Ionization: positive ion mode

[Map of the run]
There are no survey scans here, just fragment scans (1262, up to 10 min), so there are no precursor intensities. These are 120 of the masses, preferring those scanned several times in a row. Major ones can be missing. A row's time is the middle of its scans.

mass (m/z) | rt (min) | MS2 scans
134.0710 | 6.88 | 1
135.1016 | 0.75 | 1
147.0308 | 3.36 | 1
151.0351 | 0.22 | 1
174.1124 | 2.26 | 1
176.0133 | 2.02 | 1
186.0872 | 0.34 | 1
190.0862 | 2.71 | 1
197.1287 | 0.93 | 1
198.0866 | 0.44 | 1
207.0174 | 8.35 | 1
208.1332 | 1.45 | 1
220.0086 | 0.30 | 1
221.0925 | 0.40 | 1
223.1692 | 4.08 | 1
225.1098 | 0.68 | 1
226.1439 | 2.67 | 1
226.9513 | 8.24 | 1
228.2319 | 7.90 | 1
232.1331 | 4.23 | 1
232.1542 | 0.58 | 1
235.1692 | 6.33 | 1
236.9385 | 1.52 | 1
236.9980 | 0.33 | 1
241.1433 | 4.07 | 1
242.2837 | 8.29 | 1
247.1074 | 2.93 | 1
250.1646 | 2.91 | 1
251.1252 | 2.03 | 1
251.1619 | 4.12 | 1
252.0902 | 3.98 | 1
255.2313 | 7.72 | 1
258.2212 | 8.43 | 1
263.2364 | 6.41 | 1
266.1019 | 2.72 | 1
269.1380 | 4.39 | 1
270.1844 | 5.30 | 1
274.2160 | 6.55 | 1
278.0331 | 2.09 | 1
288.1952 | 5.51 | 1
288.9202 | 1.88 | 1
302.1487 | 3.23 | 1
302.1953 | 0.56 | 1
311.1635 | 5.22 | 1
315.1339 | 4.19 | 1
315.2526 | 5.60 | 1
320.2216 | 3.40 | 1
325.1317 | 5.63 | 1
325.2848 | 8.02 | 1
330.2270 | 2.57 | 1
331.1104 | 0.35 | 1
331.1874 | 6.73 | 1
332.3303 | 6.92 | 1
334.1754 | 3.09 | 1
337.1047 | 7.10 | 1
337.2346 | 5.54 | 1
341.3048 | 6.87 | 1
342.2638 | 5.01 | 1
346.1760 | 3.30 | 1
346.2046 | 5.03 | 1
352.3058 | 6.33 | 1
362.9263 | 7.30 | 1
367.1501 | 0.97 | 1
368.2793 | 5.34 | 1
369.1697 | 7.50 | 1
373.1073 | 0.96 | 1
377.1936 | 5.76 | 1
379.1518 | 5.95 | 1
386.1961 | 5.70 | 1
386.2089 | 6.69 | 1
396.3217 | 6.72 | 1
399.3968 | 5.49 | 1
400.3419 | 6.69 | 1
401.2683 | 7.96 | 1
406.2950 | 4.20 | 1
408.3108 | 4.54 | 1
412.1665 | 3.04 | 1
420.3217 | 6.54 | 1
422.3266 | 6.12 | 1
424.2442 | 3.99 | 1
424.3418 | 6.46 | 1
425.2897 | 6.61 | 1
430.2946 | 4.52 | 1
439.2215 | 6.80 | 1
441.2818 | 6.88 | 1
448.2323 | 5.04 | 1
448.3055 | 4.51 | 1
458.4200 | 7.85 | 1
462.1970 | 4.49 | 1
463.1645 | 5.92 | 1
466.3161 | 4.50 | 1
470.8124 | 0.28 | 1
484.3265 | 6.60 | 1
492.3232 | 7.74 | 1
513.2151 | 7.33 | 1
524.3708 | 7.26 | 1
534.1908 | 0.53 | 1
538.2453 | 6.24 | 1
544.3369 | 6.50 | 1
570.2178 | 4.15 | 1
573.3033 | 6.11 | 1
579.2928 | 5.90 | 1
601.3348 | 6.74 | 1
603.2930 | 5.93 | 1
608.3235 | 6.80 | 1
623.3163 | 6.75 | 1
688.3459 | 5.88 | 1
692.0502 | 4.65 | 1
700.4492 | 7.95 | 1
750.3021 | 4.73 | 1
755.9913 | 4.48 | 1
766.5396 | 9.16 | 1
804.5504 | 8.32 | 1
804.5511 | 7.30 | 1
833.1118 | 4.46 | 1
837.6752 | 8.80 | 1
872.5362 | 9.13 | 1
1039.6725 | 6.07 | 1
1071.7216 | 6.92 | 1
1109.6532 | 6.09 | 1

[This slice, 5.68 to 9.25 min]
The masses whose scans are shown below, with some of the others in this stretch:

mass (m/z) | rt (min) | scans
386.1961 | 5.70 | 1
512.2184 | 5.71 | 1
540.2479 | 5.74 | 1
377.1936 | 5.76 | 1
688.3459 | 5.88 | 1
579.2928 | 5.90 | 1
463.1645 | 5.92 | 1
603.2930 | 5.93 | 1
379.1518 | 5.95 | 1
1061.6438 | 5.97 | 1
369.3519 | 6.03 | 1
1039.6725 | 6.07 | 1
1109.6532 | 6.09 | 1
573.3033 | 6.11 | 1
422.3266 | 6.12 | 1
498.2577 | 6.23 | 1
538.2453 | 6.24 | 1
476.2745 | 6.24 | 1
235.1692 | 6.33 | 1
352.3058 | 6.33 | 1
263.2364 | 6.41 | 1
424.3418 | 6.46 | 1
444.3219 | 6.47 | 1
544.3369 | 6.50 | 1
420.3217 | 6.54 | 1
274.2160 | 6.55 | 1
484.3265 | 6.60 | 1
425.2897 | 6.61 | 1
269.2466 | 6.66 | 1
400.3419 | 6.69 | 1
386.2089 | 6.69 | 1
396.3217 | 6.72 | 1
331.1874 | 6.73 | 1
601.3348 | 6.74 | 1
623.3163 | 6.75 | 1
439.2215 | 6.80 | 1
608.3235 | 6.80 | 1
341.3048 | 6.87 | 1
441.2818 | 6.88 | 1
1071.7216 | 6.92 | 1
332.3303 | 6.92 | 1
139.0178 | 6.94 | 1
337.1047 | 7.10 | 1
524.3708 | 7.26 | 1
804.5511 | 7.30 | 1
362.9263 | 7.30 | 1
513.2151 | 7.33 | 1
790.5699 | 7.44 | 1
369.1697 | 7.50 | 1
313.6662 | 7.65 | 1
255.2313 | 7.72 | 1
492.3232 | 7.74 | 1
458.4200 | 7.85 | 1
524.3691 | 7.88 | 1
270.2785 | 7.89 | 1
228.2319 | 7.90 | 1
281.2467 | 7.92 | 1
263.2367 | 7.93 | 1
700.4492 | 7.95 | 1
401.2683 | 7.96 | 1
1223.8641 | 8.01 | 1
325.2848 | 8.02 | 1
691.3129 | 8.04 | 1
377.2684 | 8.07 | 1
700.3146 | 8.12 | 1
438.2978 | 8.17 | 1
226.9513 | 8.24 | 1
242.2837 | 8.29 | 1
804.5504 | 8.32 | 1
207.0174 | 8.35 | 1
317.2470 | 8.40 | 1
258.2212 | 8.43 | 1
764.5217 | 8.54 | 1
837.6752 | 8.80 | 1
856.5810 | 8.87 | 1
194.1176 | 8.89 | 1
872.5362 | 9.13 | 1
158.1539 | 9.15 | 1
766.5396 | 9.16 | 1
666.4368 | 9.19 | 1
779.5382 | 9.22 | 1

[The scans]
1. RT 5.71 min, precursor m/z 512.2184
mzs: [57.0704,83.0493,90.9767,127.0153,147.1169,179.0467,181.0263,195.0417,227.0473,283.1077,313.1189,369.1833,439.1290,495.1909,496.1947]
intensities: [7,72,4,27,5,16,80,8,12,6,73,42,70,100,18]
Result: Neutral losses: NH3 to 495.1909. Low-mass fragments fit 147.1169 C11H15+, 83.0493 C5H7O+, 57.0704 C4H9+. Ranked ion formulas (unconfirmed): C25H35N3NaO5S+, score 0.44.

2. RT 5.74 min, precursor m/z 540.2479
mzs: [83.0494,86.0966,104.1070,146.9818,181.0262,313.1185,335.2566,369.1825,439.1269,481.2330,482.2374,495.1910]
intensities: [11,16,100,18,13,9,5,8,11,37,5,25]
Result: Neutral losses: C2H7N to 495.1910. Low-mass fragments fit 104.1070 C5H14NO+, 86.0966 C5H12N+, 83.0494 C5H7O+.

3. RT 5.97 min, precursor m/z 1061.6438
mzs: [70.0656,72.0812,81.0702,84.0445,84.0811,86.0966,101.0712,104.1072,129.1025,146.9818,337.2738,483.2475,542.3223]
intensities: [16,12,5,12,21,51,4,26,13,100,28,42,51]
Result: Low-mass fragments fit 129.1025 C6H13N2O+, 104.1072 C5H14NO+, 86.0966 C5H12N+, 84.0811 C5H10N+, 84.0445 C4H6NO+, 72.0812 C4H10N+, 70.0656 C4H8N+.

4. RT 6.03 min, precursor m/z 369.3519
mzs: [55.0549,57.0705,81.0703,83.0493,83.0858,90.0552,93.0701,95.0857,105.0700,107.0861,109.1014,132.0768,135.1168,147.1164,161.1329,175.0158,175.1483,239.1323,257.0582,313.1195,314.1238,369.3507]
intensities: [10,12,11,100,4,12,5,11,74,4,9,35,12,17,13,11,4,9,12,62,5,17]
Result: The ion is C27H45+. This scan alone may not settle the call. Some main peaks are unassigned, so the spectrum may be mixed.

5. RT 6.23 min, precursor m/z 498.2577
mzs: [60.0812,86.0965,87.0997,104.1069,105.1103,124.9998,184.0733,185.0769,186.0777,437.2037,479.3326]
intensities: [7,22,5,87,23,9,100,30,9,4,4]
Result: Low-mass fragments fit 104.1069 C5H14NO+, 86.0965 C5H12N+, 60.0812 C3H10N+.

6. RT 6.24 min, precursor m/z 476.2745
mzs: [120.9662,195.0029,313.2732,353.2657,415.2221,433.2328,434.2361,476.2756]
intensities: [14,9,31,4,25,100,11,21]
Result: [M+Na]+ of LPE 16:0, C21H44NO7P; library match, given at the level the spectrum supports. The spectrum gives chain length, not branching or attachment site.
Peaks:
195.0029 C3H9NaO6P+
313.2732 C19H37O3+ loss of C2H7NNaO4P
353.2657 C19H38NaO4+ loss of C2H6NO3P
415.2221 C19H37NaO6P+ loss of C2H7NO
433.2328 C19H39NaO7P+ loss of C2H5N
476.2756 C21H44NNaO7P+ (precursor)

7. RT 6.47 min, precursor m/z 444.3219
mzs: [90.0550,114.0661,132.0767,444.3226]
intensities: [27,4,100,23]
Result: Ranked ion formulas (unconfirmed): C26H42N3O3+, score 0.76. If right, neutral C26H41N3O3, [M+H]+. If C26H42N3O3+: fragment formulas: 132.0767 C4H10N3O2+, 114.0661 C4H8N3O+, 90.0550 C3H8NO2+.

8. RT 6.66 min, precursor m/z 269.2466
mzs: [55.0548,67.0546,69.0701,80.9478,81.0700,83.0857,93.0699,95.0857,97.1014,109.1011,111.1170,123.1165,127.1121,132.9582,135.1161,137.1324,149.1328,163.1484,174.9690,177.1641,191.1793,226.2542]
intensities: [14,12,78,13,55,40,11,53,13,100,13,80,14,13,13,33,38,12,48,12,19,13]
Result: C17H33O2+; most likely C17H32O2 as [M+H]+. No structure assigned. (p = 0.84).
Candidates for C17H32O2 [M+H]+, with the chance of each:
0.16 CC(O)CC1C(C)(O)CCC2C(C)(C)CCCC21C
0.84 none of these
Peaks:
55.0548 C4H7+
67.0546 C5H7+
69.0701 C5H9+
81.0700 C6H9+ loss of C11H24O2
83.0857 C6H11+ loss of C11H22O2
93.0699 C7H9+
95.0857 C7H11+ loss of C10H22O2
97.1014 C7H13+ loss of C10H20O2
109.1011 C8H13+ loss of C9H20O2
111.1170 C8H15+ loss of C9H18O2
123.1165 C9H15+ loss of C8H18O2
127.1121 C8H15O+ loss of C9H18O
135.1161 C10H15+
137.1324 C10H17+ loss of C7H16O2
191.1793 C14H23+

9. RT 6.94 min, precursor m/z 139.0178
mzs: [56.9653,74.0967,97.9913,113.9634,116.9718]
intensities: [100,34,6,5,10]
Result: Reads as inorganic or metal-containing ion. (p = 0.80)

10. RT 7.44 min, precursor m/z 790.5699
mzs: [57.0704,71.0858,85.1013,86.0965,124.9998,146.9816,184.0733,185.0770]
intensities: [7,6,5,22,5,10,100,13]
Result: Best ion formula, uncertain: C44H82NNaO7P+. (p = 0.56). Likely class: Glycerophospholipids.
Peaks:
57.0704 C4H9+
71.0858 C5H11+
85.1013 C6H13+
86.0965 C5H12N+
146.9816 C2H5NaO4P+

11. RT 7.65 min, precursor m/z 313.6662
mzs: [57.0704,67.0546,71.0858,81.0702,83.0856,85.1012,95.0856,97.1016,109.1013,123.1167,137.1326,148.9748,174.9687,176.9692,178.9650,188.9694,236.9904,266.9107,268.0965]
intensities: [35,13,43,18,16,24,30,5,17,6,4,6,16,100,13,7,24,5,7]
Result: Low-mass fragments fit 109.1013 C8H13+, 97.1016 C7H13+, 95.0856 C7H11+, 85.1012 C6H13+, 83.0856 C6H11+, 81.0702 C6H9+, 71.0858 C5H11+, 67.0546 C5H7+, 57.0704 C4H9+.

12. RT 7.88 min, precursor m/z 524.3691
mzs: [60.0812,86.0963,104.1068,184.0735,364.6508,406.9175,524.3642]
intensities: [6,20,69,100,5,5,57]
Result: Lipid: LPC 18:0 (C26H54NO7P, [M+H]+).
Peaks:
60.0812 C3H10N+
86.0963 C5H12N+
104.1068 C5H14NO+
184.0735 C5H15NO4P+

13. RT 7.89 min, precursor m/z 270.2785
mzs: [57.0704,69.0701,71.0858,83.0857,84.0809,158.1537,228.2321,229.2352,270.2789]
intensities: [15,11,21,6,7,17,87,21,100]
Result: C17H36NO+; most likely C17H35NO as [M+H]+. No structure assigned. (p = 0.98).
Peaks:
57.0704 C4H9+
69.0701 C5H9+
71.0858 C5H11+ loss of C12H25NO
83.0857 C6H11+ loss of C11H25NO
84.0809 C5H10N+ loss of C12H26O
158.1537 C9H20NO+ loss of C8H16
228.2321 C14H30NO+ loss of C3H6
270.2789 C17H36NO+ (precursor)

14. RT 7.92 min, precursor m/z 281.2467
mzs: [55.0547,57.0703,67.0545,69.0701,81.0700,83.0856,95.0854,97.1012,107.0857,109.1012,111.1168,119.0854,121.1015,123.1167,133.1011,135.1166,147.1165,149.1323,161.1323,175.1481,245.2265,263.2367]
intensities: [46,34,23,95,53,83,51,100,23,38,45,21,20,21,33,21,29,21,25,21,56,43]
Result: The ion is C18H33O2+. (p = 1.00). Likely class: Fatty Acyls.
Peaks:
55.0547 C4H7+
57.0703 C4H9+
67.0545 C5H7+
69.0701 C5H9+
81.0700 C6H9+
83.0856 C6H11+ loss of C12H22O2
95.0854 C7H11+ loss of C11H22O2
97.1012 C7H13+ loss of C11H20O2
107.0857 C8H11+ loss of C10H22O2
109.1012 C8H13+ loss of C10H20O2
111.1168 C8H15+ loss of C10H18O2
119.0854 C9H11+
121.1015 C9H13+ loss of C9H20O2
123.1167 C9H15+ loss of C9H18O2
133.1011 C10H13+
135.1166 C10H15+ loss of C8H18O2
147.1165 C11H15+
149.1323 C11H17+ loss of C7H16O2
245.2265 C18H29+ loss of 2 H2O
263.2367 C18H31O+ loss of H2O

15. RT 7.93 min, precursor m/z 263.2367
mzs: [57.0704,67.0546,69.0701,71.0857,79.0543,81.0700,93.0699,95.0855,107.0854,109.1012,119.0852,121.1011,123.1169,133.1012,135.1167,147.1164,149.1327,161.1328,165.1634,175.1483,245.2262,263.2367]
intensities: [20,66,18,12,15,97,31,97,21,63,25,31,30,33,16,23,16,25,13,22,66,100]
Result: The ion is C18H31O+. (p = 1.00). Likely class: Fatty Acyls.
Peaks:
57.0704 C4H9+
67.0546 C5H7+ loss of C13H24O
69.0701 C5H9+ loss of C13H22O
71.0857 C5H11+ loss of C13H20O
79.0543 C6H7+ loss of C12H24O
81.0700 C6H9+ loss of C12H22O
93.0699 C7H9+ loss of C11H22O
95.0855 C7H11+ loss of C11H20O
107.0854 C8H11+ loss of C10H20O
109.1012 C8H13+ loss of C10H18O
119.0852 C9H11+ loss of C9H20O
121.1011 C9H13+ loss of C9H18O
123.1169 C9H15+ loss of C9H16O
133.1012 C10H13+ loss of C8H18O
135.1167 C10H15+ loss of C8H16O
147.1164 C11H15+ loss of C7H16O
149.1327 C11H17+ loss of C7H14O
161.1328 C12H17+ loss of C6H14O
165.1634 C12H21+ loss of C6H10O
175.1483 C13H19+ loss of C5H12O
245.2262 C18H29+ loss of H2O
263.2367 C18H31O+ (precursor)

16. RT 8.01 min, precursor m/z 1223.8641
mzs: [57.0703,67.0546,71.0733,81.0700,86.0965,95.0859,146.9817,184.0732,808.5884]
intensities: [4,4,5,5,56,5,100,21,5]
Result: Low-mass fragments fit 86.0965 C5H12N+, 81.0700 C6H9+.

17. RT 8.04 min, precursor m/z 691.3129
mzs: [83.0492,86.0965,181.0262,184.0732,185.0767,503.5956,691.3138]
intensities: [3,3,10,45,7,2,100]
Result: Low-mass fragments fit 86.0965 C5H12N+, 83.0492 C5H7O+.

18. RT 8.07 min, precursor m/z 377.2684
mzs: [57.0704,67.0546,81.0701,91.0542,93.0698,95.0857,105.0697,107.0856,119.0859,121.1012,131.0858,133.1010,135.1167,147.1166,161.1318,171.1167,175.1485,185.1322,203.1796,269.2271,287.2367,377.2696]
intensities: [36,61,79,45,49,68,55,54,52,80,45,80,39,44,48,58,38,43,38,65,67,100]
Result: The ion is C23H37O4+. (p = 0.99). Likely class: Fatty Acyls.
Peaks:
57.0704 C4H9+
67.0546 C5H7+
81.0701 C6H9+
91.0542 C7H7+
93.0698 C7H9+
95.0857 C7H11+
105.0697 C8H9+
107.0856 C8H11+
119.0859 C9H11+
121.1012 C9H13+
131.0858 C10H11+
133.1010 C10H13+
135.1167 C10H15+
147.1166 C11H15+
161.1318 C12H17+
171.1167 C13H15+
175.1485 C13H19+
185.1322 C14H17+ loss of C9H20O4
203.1796 C15H23+ loss of C8H14O4
269.2271 C20H29+ loss of C3H8O4
287.2367 C20H31O+ loss of C3H6O3
377.2696 C23H37O4+ (precursor)

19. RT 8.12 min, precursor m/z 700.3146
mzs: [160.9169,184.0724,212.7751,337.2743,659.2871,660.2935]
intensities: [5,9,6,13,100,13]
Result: Ranked ion formulas (unconfirmed): C31H51NNaO15+, score 0.22.

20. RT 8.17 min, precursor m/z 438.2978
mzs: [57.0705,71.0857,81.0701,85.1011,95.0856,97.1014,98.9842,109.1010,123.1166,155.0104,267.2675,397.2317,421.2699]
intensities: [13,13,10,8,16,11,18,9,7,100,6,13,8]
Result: The ion is C21H45NO6P+. (p = 0.99).
Candidates for C21H41O6P [M+NH4]+, with the chance of each:
0.45 CPA(18:0/0:0), CCCCCCCCCCCCCCCCCC(=O)OCC1COP(=O)(O)O1
0.03 CCCCCCCC=CCCCCCCCCC1OCC(COP(=O)(O)O)O1
0.52 none of these
Peaks:
57.0705 C4H9+
71.0857 C5H11+
81.0701 C6H9+
85.1011 C6H13+
95.0856 C7H11+
97.1014 C7H13+
98.9842 H4O4P+
109.1010 C8H13+
123.1166 C9H15+
155.0104 C3H8O5P+
267.2675 C18H35O+ loss of C3H10NO5P
421.2699 C21H42O6P+ loss of NH3

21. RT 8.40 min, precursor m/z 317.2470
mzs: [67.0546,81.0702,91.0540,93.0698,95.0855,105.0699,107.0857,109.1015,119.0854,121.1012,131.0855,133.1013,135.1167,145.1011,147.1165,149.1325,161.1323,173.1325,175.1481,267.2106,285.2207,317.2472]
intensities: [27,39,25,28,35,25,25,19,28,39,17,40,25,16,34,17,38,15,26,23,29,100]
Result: Level 3: related to FA 20:5 ethyl ester, with -CH2 (-14.0157 Da). Formula C21H32O2, [M+H]+. Suggests one CH2 fewer (demethylated form or lower homolog).
Peaks:
67.0546 C5H7+
81.0702 C6H9+
91.0540 C7H7+
93.0698 C7H9+
95.0855 C7H11+
105.0699 C8H9+
107.0857 C8H11+
109.1015 C8H13+
119.0854 C9H11+ loss of C12H22O2
121.1012 C9H13+ loss of C12H20O2
131.0855 C10H11+ loss of C11H22O2
133.1013 C10H13+ loss of C11H20O2
135.1167 C10H15+ loss of C11H18O2
145.1011 C11H13+ loss of C10H20O2
147.1165 C11H15+ loss of C10H18O2
149.1325 C11H17+ loss of C10H16O2
161.1323 C12H17+ loss of C9H16O2
173.1325 C13H17+ loss of C8H16O2
175.1481 C13H19+ loss of C8H14O2
267.2106 C20H27+
285.2207 C20H29O+ loss of CH4O
317.2472 C21H33O2+ (precursor)

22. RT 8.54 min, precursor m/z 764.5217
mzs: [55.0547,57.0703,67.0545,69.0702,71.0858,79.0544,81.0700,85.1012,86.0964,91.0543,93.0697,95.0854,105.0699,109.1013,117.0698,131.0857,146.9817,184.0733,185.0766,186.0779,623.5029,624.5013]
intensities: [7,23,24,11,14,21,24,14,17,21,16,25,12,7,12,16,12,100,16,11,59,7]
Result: The ion is C43H75NO8P+. (p = 1.00). Likely class: Glycerophospholipids.
Peaks:
55.0547 C4H7+
57.0703 C4H9+
67.0545 C5H7+
69.0702 C5H9+
71.0858 C5H11+
79.0544 C6H7+
81.0700 C6H9+
85.1012 C6H13+
86.0964 C5H12N+
91.0543 C7H7+
93.0697 C7H9+
95.0854 C7H11+
105.0699 C8H9+
109.1013 C8H13+
117.0698 C9H9+
131.0857 C10H11+
184.0733 C5H15NO4P+
623.5029 C41H67O4+ loss of C2H8NO4P
624.5013 C40H66NO4+ loss of C3H9O4P

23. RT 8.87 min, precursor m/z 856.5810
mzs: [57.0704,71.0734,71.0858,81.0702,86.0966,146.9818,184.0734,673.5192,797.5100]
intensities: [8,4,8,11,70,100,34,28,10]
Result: Lipid PC 40:6 (C48H84NO8P, [M+Na]+); chains and positions are not fixed. (p = 0.91).
Peaks:
57.0704 C4H9+
71.0858 C5H11+
81.0702 C6H9+
86.0966 C5H12N+
146.9818 C2H5NaO4P+
797.5100 C45H75NaO8P+ loss of C3H9N

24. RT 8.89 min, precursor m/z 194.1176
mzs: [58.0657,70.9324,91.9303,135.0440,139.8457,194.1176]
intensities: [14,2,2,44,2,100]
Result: C11H16NO2+; most likely C11H15NO2 as [M+H]+. No structure assigned. (p = 0.94).
Candidates for C11H15NO2 [M+H]+, with the chance of each:
0.13 1,3-Benzodioxolylbutanamine, CCC(N)Cc1ccc2c(c1)OCO2
0.05 3-[[ethyl(methyl)amino]methyl]benzoic acid, CCN(C)Cc1cccc(C(=O)O)c1
0.04 CNC(C)Cc1cccc(C(=O)O)c1 (in silico)
0.78 none of these
Peaks:
58.0657 C3H8N+ loss of C8H8O2
135.0440 C8H7O2+ loss of C3H9N
194.1176 C11H16NO2+ (precursor)

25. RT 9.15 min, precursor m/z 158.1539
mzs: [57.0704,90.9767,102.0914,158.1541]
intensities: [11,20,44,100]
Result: C9H20NO+; most likely C9H19NO as [M+H]+. No structure assigned. (p = 0.99).
Peaks:
57.0704 C4H9+ loss of C5H11NO
102.0914 C5H12NO+ loss of C4H8
158.1541 C9H20NO+ (precursor)

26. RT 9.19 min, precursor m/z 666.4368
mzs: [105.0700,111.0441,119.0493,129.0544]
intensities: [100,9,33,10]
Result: Ranked ion formulas (unconfirmed): C40H60NO7+, score 0.69. If right, neutral C40H59NO7, [M+H]+. If C40H60NO7+: peaks explained: 129.0544 C6H9O3+, 119.0493 C8H7O+, 111.0441 C6H7O2+, 105.0700 C8H9+.

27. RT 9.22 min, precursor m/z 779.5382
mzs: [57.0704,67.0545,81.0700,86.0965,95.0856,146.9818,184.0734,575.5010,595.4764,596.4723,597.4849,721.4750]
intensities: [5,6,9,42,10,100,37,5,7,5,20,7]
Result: Best ion formula, uncertain: C42H78NNaO8P+. The selected precursor is its M+1 isotope peak. (p = 0.51)

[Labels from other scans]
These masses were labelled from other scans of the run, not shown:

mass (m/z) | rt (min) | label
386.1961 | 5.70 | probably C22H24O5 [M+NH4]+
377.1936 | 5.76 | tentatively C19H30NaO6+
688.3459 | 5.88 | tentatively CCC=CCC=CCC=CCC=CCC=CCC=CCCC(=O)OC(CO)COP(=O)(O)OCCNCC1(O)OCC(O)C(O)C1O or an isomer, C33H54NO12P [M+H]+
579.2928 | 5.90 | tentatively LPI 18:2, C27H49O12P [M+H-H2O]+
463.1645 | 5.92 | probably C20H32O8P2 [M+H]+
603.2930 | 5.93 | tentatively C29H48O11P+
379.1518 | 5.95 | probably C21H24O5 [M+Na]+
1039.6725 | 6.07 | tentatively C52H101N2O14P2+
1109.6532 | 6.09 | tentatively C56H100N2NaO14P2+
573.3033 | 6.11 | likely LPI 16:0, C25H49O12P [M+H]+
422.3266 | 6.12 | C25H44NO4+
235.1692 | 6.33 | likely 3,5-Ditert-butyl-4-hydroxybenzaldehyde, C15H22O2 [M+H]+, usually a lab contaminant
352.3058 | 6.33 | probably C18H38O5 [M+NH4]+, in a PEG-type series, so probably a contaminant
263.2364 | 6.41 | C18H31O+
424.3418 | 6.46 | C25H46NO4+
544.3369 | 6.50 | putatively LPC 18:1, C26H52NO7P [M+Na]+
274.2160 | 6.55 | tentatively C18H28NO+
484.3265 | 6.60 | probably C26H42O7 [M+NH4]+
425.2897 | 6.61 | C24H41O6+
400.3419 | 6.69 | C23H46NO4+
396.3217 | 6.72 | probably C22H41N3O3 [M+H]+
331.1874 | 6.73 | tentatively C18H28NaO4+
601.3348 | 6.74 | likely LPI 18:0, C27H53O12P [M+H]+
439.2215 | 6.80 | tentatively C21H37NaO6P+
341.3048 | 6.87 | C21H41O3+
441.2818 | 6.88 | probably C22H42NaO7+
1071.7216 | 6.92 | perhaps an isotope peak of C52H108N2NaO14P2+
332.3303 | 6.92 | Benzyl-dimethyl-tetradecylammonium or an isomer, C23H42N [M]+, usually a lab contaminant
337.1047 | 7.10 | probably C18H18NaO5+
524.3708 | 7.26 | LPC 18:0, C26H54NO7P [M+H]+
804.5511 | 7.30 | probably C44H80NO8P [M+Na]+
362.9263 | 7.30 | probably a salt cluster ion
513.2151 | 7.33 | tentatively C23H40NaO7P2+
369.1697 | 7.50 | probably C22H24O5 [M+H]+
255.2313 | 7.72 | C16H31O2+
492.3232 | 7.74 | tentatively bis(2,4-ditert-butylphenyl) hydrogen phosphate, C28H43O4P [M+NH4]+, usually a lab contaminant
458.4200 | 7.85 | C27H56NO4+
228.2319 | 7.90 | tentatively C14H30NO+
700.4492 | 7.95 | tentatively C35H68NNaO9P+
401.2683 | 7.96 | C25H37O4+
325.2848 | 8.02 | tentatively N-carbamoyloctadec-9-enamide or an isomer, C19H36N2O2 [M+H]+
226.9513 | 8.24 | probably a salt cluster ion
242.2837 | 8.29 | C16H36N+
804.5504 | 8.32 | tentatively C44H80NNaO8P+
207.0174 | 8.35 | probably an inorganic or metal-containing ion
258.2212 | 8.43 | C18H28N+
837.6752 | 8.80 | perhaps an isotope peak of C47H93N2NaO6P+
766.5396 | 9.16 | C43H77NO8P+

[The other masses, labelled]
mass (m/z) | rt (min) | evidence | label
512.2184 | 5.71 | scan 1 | unknown
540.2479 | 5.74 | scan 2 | unknown
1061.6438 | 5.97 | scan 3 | unknown
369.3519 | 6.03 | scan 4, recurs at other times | probably C27H45+ (the spectrum may be mixed) (perhaps background, or a peak's tail)
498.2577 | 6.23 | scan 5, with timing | probably [M+2Na-H]+ of the molecule that gives 476.2745 (putatively LPE 16:0)
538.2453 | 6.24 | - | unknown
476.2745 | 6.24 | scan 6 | putatively LPE 16:0, C21H44NO7P [M+Na]+
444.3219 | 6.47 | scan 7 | unknown
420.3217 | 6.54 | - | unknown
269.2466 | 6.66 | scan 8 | probably C17H32O2 [M+H]+
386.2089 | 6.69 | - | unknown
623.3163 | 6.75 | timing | probably [M+Na]+ of the molecule that gives 601.3348 (likely LPI 18:0)
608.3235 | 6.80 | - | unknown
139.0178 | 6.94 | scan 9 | probably an inorganic or metal-containing ion
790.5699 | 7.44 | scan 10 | tentatively C44H82NNaO7P+
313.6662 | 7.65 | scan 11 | unknown
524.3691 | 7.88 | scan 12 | LPC 18:0, C26H54NO7P [M+H]+
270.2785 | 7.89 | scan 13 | probably C17H35NO [M+H]+
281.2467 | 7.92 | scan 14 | C18H33O2+
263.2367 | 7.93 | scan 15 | C18H31O+
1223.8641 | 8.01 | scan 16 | unknown
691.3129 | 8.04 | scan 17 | unknown
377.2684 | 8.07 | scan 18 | C23H37O4+
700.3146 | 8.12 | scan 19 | unknown
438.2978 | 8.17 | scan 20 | C21H45NO6P+
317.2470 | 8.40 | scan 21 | probably C21H32O2 [M+H]+
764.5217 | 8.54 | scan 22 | C43H75NO8P+
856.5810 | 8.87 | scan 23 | PC 40:6, C48H84NO8P [M+Na]+
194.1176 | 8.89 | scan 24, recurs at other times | probably C11H15NO2 [M+H]+ (perhaps background, or a peak's tail)
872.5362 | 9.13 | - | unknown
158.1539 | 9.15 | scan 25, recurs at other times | probably C9H19NO [M+H]+ (perhaps background, or a peak's tail)
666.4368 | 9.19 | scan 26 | unknown
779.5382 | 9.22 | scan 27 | perhaps an isotope peak of C42H78NNaO8P+

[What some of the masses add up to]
- At 6.24 min, 2 masses probably come from one molecule, putatively LPE 16:0 (C21H44NO7P): 476.2745 [M+Na]+ and 498.2577 [M+2Na-H]+.
- At 6.74 min, 2 masses probably come from one molecule, likely LPI 18:0 (C27H53O12P): 601.3348 [M+H]+ and 623.3163 [M+Na]+.